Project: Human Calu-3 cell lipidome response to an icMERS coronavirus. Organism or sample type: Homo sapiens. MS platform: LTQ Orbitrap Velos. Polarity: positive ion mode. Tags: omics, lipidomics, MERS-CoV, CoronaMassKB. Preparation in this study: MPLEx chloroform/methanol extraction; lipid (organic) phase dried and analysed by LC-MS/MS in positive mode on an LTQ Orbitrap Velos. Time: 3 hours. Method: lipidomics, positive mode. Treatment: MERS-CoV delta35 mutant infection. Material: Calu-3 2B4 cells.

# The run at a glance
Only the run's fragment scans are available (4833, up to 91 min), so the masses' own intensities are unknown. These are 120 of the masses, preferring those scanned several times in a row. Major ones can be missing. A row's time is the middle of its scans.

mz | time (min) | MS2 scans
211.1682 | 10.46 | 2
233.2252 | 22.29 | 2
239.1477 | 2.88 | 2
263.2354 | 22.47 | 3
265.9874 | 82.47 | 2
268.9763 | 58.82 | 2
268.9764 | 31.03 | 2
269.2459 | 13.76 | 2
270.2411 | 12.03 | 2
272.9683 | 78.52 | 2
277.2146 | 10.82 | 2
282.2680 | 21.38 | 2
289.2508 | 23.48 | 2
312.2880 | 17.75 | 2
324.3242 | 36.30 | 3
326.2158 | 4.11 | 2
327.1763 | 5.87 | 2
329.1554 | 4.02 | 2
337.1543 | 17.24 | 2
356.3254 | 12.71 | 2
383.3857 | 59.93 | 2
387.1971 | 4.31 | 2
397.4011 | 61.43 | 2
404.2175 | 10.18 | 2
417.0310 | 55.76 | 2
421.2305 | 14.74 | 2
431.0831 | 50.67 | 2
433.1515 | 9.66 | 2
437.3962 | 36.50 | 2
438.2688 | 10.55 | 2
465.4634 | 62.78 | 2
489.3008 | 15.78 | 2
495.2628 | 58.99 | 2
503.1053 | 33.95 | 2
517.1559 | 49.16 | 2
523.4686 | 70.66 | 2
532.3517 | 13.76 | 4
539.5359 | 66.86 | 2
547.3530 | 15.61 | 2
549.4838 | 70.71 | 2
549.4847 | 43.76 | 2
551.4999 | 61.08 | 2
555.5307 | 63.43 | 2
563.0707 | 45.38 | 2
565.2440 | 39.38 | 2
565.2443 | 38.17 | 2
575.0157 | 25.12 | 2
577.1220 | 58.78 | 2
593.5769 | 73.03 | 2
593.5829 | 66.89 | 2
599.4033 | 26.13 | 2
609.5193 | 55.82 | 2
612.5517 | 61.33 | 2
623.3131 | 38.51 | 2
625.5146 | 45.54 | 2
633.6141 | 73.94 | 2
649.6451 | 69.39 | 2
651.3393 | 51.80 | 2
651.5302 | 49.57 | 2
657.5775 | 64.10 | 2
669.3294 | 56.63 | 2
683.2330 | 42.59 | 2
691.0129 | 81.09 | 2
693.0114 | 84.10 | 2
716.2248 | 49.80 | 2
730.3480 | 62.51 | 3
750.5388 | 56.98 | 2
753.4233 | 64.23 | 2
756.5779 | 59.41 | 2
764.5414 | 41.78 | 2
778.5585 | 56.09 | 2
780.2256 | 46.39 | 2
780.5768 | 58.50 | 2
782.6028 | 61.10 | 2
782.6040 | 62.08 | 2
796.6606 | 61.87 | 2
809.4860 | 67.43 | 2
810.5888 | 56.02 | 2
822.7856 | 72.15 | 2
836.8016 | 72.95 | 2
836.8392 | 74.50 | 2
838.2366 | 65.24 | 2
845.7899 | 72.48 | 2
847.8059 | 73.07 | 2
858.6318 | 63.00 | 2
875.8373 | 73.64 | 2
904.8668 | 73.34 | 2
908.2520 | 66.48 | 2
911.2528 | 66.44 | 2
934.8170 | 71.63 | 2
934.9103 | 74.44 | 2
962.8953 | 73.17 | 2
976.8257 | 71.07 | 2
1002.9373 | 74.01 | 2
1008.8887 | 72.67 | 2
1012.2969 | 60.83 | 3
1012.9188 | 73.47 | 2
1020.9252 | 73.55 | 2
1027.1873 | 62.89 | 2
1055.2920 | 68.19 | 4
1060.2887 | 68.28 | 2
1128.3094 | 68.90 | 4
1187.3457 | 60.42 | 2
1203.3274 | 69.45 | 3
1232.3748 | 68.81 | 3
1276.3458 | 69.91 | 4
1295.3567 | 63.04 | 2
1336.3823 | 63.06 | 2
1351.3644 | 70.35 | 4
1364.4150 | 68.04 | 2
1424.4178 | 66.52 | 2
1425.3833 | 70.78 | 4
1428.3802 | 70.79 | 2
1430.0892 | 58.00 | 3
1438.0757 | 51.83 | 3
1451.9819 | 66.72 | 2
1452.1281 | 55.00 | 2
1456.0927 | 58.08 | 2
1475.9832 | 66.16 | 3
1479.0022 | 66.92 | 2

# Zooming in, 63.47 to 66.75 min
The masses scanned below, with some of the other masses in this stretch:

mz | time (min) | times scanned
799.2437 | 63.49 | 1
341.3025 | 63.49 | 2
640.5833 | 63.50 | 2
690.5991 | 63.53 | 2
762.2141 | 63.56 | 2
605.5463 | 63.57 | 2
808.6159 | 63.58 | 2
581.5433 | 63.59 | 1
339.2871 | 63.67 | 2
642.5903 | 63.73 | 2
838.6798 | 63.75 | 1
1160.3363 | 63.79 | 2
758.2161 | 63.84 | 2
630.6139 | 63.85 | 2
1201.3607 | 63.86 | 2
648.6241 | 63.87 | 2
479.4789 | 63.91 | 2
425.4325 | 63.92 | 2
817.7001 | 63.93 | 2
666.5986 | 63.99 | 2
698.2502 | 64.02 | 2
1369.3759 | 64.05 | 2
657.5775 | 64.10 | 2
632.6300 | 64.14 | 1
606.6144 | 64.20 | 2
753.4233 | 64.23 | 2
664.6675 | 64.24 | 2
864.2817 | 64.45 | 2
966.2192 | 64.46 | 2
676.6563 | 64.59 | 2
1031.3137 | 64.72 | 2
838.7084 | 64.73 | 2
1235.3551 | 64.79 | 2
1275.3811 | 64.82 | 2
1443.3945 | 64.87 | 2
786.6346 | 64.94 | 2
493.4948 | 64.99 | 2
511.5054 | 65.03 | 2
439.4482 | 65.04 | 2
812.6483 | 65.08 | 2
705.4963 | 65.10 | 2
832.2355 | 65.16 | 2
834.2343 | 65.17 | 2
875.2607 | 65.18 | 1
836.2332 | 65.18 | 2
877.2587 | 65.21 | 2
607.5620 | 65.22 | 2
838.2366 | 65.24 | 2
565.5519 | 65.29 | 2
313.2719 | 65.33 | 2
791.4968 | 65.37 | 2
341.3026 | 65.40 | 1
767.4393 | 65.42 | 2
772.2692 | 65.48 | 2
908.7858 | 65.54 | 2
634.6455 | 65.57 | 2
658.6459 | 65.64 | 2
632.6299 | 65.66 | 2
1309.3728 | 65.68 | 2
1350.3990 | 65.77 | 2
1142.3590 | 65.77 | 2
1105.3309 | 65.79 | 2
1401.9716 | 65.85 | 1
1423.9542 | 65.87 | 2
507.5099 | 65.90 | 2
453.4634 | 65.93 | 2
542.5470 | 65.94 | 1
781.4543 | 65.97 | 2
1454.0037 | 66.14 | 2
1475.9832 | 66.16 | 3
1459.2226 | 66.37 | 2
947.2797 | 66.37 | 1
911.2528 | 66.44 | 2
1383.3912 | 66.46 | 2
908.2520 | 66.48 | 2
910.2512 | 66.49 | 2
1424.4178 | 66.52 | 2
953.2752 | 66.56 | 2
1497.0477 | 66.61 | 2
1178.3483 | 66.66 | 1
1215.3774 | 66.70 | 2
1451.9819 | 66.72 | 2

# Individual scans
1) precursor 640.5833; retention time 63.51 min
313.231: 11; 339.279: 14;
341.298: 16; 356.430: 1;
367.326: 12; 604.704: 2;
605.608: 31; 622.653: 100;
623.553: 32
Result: Ion formula C39H78NO5+; adduct and structure open. This scan alone may not settle the call. Much of the strong signal is not assigned to this ion.

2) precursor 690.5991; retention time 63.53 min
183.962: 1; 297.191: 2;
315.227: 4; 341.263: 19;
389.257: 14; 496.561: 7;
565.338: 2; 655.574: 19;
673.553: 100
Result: Ion formula probably C43H80NO5+. Much of the strong signal is not assigned to this ion.

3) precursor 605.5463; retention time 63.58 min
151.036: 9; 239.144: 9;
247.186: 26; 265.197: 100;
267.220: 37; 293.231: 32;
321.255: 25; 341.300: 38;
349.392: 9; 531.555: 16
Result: Ion formula probably C39H73O4+.

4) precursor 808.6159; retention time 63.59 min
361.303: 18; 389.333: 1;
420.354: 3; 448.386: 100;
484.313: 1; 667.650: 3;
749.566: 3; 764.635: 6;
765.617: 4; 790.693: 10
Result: Ion formula C47H87NO7P+; adduct and structure open. This scan alone may not settle the call.

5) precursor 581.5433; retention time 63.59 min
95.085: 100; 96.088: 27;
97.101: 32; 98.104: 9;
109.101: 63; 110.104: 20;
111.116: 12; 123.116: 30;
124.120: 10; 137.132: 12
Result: Reads as inorganic or metal-containing ion. This scan alone may not settle the call. Estimated probability 0.66.

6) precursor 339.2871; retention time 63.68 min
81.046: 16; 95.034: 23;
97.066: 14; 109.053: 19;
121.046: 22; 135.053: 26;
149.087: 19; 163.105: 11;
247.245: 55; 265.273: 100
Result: Ion formula C21H39O3+; adduct and structure open. This scan alone may not settle the call. Much of the strong signal is not assigned to this ion.

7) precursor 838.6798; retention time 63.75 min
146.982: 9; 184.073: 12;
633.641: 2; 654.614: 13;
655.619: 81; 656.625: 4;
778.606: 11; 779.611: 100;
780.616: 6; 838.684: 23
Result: Ion formula probably C47H95N2NaO6P+. What was isolated is the M+1 isotope of that ion. Estimated probability 0.72.

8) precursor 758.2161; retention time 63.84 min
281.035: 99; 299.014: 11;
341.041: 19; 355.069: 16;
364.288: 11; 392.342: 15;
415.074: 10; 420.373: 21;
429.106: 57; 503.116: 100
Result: Reads as siloxane background ion. This scan alone may not settle the call. Estimated probability 0.93.

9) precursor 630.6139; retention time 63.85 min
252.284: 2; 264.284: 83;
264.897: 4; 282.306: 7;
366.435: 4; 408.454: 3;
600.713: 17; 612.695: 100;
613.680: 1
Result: Ion formula C42H80NO2+; adduct and structure open. This scan alone may not settle the call. Much of the strong signal is not assigned to this ion.

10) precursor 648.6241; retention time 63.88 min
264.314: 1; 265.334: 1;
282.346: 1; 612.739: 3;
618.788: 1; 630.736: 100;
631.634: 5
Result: Reads as inorganic or metal-containing ion. Estimated probability 0.80.

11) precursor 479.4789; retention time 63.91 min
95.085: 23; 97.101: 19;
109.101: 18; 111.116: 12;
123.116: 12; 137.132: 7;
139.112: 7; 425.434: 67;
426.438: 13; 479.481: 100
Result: Ion formula probably C32H63O2+. Estimated probability 0.58.
Peak assignments:
- 95.085: C7H11+
- 97.101: C7H13+
- 109.101: C8H13+
- 111.116: C8H15+
- 123.116: C9H15+
- 137.132: C10H17+
- 139.112: C9H15O+
- 425.434: C28H57O2+
- 479.481: precursor

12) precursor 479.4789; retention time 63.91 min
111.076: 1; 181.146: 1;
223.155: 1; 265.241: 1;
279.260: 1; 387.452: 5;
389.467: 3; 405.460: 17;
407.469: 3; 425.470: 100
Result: Ion formula probably C32H63O2+. This scan alone may not settle the call. Estimated probability 0.75.
Peak assignments:
- 425.470: C29H61O+

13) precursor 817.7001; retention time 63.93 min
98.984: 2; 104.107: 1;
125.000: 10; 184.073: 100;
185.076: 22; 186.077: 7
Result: Tentatively the lipid SM 42:1;O2 (C47H95N2O6P, [M+H]+). What was isolated is the M+2 isotope of that ion. Estimated probability 0.58.

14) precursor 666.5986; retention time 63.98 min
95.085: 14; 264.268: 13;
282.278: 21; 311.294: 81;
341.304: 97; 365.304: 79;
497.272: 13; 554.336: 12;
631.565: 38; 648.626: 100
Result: Ion formula C41H80NO5+; adduct and structure open. Estimated probability 1.00. Likely class: Glycerolipids.
Peak assignments:
- 95.085: C7H11+
- 264.268: C18H34N+
- 282.278: C18H36NO+
- 311.294: C20H39O2+
- 341.304: C21H41O3+
- 365.304: C23H41O3+
- 631.565: C41H75O4+

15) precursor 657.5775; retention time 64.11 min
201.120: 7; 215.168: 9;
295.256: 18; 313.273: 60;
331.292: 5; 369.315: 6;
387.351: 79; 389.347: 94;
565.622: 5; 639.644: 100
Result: Ion formula probably C43H77O4+. Much of the strong signal is not assigned to this ion.

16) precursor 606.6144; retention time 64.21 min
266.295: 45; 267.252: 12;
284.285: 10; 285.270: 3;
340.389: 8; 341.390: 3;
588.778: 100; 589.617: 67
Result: Ion formula C40H80NO2+; adduct and structure open. This scan alone may not settle the call. Much of the strong signal is not assigned to this ion.

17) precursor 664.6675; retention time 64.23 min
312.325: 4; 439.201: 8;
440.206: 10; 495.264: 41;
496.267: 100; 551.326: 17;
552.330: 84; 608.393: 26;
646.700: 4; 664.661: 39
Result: Reads as inorganic or metal-containing ion. This scan alone may not settle the call. Estimated probability 0.76.

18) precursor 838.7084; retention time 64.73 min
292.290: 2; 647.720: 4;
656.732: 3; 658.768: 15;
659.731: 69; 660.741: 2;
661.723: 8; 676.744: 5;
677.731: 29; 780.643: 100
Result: Tentatively the lipid HexCer 44:2;O2 (C50H95NO8, [M+H]+). This scan alone may not settle the call. Estimated probability 0.54.
Peak assignments:
- 661.723: C46H93O+
- 780.643: C47H88O8+•

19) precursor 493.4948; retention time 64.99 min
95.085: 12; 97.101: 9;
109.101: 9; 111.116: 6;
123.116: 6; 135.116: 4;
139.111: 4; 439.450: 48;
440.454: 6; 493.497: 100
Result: Ion formula probably C33H65O2+. This scan alone may not settle the call. Estimated probability 0.74.
Peak assignments:
- 95.085: C7H11+
- 97.101: C7H13+
- 109.101: C8H13+
- 111.116: C8H15+
- 123.116: C9H15+
- 135.116: C10H15+
- 139.111: C9H15O+
- 439.450: C29H59O2+
- 493.497: precursor

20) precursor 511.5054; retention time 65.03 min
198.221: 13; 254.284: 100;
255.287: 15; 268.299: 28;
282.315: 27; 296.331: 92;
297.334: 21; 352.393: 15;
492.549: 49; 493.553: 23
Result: Ion formula C33H67O3+; adduct and structure open. This scan alone may not settle the call.

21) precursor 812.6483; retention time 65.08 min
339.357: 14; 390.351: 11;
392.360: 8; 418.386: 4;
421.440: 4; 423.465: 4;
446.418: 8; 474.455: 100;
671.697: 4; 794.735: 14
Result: Ion formula C47H91NO7P+; adduct and structure open. Estimated probability 0.97. Likely class: Glycerophospholipids. This scan alone may not settle the call.
Peak assignments:
- 446.418: C26H56NO4+

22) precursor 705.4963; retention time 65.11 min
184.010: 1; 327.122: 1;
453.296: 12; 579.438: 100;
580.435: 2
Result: Ion formula probably C45H70O4P+. This scan alone may not settle the call.

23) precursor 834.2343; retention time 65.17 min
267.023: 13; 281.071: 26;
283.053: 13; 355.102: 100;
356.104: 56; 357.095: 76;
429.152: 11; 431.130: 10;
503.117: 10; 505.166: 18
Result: Reads as siloxane background ion. This scan alone may not settle the call. Estimated probability 0.93.

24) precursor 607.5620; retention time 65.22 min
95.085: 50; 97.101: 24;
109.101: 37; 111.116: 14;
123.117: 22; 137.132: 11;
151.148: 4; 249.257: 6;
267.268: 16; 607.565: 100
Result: Ion formula C39H75O4+; adduct and structure open. Estimated probability 1.00. Likely class: Glycerolipids.
Peak assignments:
- 95.085: C7H11+
- 97.101: C7H13+
- 109.101: C8H13+
- 111.116: C8H15+
- 123.117: C9H15+
- 137.132: C10H17+
- 151.148: C11H19+
- 249.257: C18H33+
- 267.268: C18H35O+
- 607.565: precursor

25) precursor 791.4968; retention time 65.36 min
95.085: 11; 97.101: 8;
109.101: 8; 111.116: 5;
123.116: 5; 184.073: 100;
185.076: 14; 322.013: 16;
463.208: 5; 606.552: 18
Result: By mass alone: 111.116 C8H15+, 109.101 C8H13+, 97.101 C7H13+, 95.085 C7H11+.

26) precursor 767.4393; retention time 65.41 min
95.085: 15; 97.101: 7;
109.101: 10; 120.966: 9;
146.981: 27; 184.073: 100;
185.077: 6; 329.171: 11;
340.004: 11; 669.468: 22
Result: By mass alone: 109.101 C8H13+, 97.101 C7H13+, 95.085 C7H11+.

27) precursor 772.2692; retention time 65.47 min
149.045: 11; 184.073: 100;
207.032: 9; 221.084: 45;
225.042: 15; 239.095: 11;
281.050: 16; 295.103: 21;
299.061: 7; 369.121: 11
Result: Reads as siloxane background ion. This scan alone may not settle the call. Estimated probability 0.93.

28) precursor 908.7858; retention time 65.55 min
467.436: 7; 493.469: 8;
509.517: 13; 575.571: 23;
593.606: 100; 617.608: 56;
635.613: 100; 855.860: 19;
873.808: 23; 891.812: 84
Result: Ion formula probably C55H106NO8+. This scan alone may not settle the call.

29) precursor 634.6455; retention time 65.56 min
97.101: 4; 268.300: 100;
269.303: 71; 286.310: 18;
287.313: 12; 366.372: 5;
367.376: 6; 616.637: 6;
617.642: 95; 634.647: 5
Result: C42H84NO2+; most likely C42H83NO2 as [M+H]+. No structure assigned.

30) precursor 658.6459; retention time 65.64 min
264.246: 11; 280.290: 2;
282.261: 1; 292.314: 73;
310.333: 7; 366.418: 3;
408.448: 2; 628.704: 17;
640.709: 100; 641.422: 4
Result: Ion formula C44H84NO2+; adduct and structure open. This scan alone may not settle the call.

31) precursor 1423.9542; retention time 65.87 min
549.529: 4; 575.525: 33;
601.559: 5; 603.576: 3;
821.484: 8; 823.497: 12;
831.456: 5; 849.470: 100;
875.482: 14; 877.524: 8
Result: Ion formula probably C77H142NaO17P2+. This scan alone may not settle the call. Much of the strong signal is not assigned to this ion.

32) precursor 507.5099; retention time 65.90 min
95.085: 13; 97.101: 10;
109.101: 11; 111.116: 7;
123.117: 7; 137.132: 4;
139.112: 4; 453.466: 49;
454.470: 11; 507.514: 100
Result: Ion formula probably C34H67O2+. Estimated probability 0.52.
Peak assignments:
- 95.085: C7H11+
- 97.101: C7H13+
- 109.101: C8H13+
- 111.116: C8H15+
- 123.117: C9H15+
- 137.132: C10H17+
- 139.112: C9H15O+
- 453.466: C30H61O2+
- 507.514: precursor

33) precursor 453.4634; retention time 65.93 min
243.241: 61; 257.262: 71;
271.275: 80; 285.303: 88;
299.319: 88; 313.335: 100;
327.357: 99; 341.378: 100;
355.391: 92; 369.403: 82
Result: Ion formula probably C30H61O2+. Much of the strong signal is not assigned to this ion.

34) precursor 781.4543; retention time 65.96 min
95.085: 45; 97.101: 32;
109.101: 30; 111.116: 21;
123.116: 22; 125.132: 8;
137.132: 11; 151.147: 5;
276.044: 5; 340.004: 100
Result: By mass alone: 137.132 C10H17+, 125.132 C9H17+, 123.116 C9H15+, 111.116 C8H15+, 109.101 C8H13+, 97.101 C7H13+, 95.085 C7H11+.

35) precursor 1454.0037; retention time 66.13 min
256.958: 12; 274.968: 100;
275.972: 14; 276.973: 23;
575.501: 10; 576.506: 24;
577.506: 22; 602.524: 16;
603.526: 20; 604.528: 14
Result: Ion formula probably C81H147O17P2+. Another ion of the same compound would help confirm this.

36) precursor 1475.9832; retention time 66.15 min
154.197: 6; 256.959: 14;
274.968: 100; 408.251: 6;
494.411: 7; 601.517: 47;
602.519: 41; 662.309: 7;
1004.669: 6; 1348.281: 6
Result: Ion formula probably C81H146NaO17P2+. Estimated probability 0.70. Likely class: Glycerophospholipids. This scan alone may not settle the call.
Peak assignments:
- 256.959: C3H8NaO8P2+
- 274.968: C3H10NaO9P2+

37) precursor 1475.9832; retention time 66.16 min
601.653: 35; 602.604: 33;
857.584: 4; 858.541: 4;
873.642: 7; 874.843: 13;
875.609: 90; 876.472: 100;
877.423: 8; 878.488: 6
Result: Ion formula probably C81H146NaO17P2+. This scan alone may not settle the call. Much of the strong signal is not assigned to this ion.

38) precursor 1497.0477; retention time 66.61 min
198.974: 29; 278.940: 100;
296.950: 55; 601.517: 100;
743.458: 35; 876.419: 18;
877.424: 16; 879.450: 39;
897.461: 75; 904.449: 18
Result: Ion formula probably C83H152NO17P2+. This scan alone may not settle the call. Much of the strong signal is not assigned to this ion.

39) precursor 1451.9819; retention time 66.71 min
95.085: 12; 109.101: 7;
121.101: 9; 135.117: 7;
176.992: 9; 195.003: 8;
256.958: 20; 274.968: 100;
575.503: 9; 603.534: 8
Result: C79H146NaO17P2+; most likely C79H146O17P2 as [M+Na]+. No structure assigned. Estimated probability 0.75. Likely class: Glycerophospholipids.
Peak assignments:
- 95.085: C7H11+
- 109.101: C8H13+
- 121.101: C9H13+
- 135.117: C10H15+
- 176.992: C3H7NaO5P+
- 195.003: C3H9NaO6P+
- 256.958: C3H8NaO8P2+
- 274.968: C3H10NaO9P2+

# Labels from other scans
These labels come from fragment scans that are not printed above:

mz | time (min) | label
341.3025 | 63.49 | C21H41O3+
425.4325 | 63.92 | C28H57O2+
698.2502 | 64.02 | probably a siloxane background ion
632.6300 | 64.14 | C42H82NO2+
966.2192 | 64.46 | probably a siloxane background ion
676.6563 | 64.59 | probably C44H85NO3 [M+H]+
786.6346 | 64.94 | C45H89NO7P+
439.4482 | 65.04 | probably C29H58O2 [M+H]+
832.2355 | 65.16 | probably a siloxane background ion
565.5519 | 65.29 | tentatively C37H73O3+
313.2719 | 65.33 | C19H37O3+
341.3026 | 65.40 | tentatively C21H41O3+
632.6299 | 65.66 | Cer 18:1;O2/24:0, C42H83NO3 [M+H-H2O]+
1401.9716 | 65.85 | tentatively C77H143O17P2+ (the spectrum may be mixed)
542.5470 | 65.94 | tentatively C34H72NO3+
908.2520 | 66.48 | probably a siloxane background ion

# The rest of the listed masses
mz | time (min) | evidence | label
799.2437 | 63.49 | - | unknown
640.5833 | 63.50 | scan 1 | probably C39H78NO5+ (the spectrum may be mixed)
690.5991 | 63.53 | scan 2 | tentatively C43H80NO5+ (the spectrum may be mixed)
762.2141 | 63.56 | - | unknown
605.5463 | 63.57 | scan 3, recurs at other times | tentatively C39H73O4+ (perhaps background, or a peak's tail)
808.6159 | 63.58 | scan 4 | probably C47H87NO7P+
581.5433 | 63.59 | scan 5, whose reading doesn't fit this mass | unknown
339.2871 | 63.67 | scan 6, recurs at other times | probably C21H39O3+ (the spectrum may be mixed) (perhaps background, or a peak's tail)
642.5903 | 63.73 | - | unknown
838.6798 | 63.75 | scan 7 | perhaps an isotope peak of C47H95N2NaO6P+
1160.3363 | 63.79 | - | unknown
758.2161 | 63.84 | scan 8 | probably a siloxane background ion
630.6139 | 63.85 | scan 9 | probably C42H80NO2+ (the spectrum may be mixed)
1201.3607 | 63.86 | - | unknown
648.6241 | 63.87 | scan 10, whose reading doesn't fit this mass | unknown
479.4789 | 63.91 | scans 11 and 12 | tentatively C32H63O2+
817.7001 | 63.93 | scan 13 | perhaps an isotope peak of C47H96N2O6P+
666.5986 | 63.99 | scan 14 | C41H80NO5+
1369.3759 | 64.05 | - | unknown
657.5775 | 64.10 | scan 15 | tentatively C43H77O4+ (the spectrum may be mixed)
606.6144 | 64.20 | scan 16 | probably C40H80NO2+ (the spectrum may be mixed)
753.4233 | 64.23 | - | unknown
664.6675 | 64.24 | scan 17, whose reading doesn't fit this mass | unknown
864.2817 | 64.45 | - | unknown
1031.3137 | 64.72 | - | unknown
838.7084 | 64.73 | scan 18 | tentatively HexCer 44:2;O2, C50H95NO8 [M+H]+
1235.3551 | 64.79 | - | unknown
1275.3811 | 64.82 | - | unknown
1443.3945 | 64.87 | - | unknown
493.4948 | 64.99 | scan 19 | tentatively C33H65O2+
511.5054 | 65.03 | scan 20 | probably C33H67O3+
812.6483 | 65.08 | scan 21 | probably C47H91NO7P+
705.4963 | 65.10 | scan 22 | tentatively C45H70O4P+
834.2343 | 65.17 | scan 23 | probably a siloxane background ion
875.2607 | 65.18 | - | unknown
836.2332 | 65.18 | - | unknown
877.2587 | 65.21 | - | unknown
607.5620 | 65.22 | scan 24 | C39H75O4+
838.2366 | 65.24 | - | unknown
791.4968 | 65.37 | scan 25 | unknown
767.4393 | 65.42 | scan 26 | unknown
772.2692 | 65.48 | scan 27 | probably a siloxane background ion
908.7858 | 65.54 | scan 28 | tentatively C55H106NO8+
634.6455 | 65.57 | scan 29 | probably C42H83NO2 [M+H]+
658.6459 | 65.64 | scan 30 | probably C44H84NO2+
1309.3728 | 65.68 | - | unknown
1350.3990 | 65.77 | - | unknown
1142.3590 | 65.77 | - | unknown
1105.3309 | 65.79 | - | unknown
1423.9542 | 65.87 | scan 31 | tentatively C77H142NaO17P2+ (the spectrum may be mixed)
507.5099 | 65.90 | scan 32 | tentatively C34H67O2+
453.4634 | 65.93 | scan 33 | tentatively C30H61O2+ (the spectrum may be mixed)
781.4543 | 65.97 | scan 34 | unknown
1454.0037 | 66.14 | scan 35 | tentatively C81H147O17P2+
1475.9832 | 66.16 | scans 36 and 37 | tentatively C81H146NaO17P2+
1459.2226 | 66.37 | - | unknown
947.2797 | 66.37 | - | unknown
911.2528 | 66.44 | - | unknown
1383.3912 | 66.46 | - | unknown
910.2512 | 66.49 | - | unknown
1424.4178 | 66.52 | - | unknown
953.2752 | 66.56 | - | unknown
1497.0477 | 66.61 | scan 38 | tentatively C83H152NO17P2+ (the spectrum may be mixed)
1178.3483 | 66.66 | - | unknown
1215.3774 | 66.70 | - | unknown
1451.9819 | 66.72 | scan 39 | probably C79H146O17P2 [M+Na]+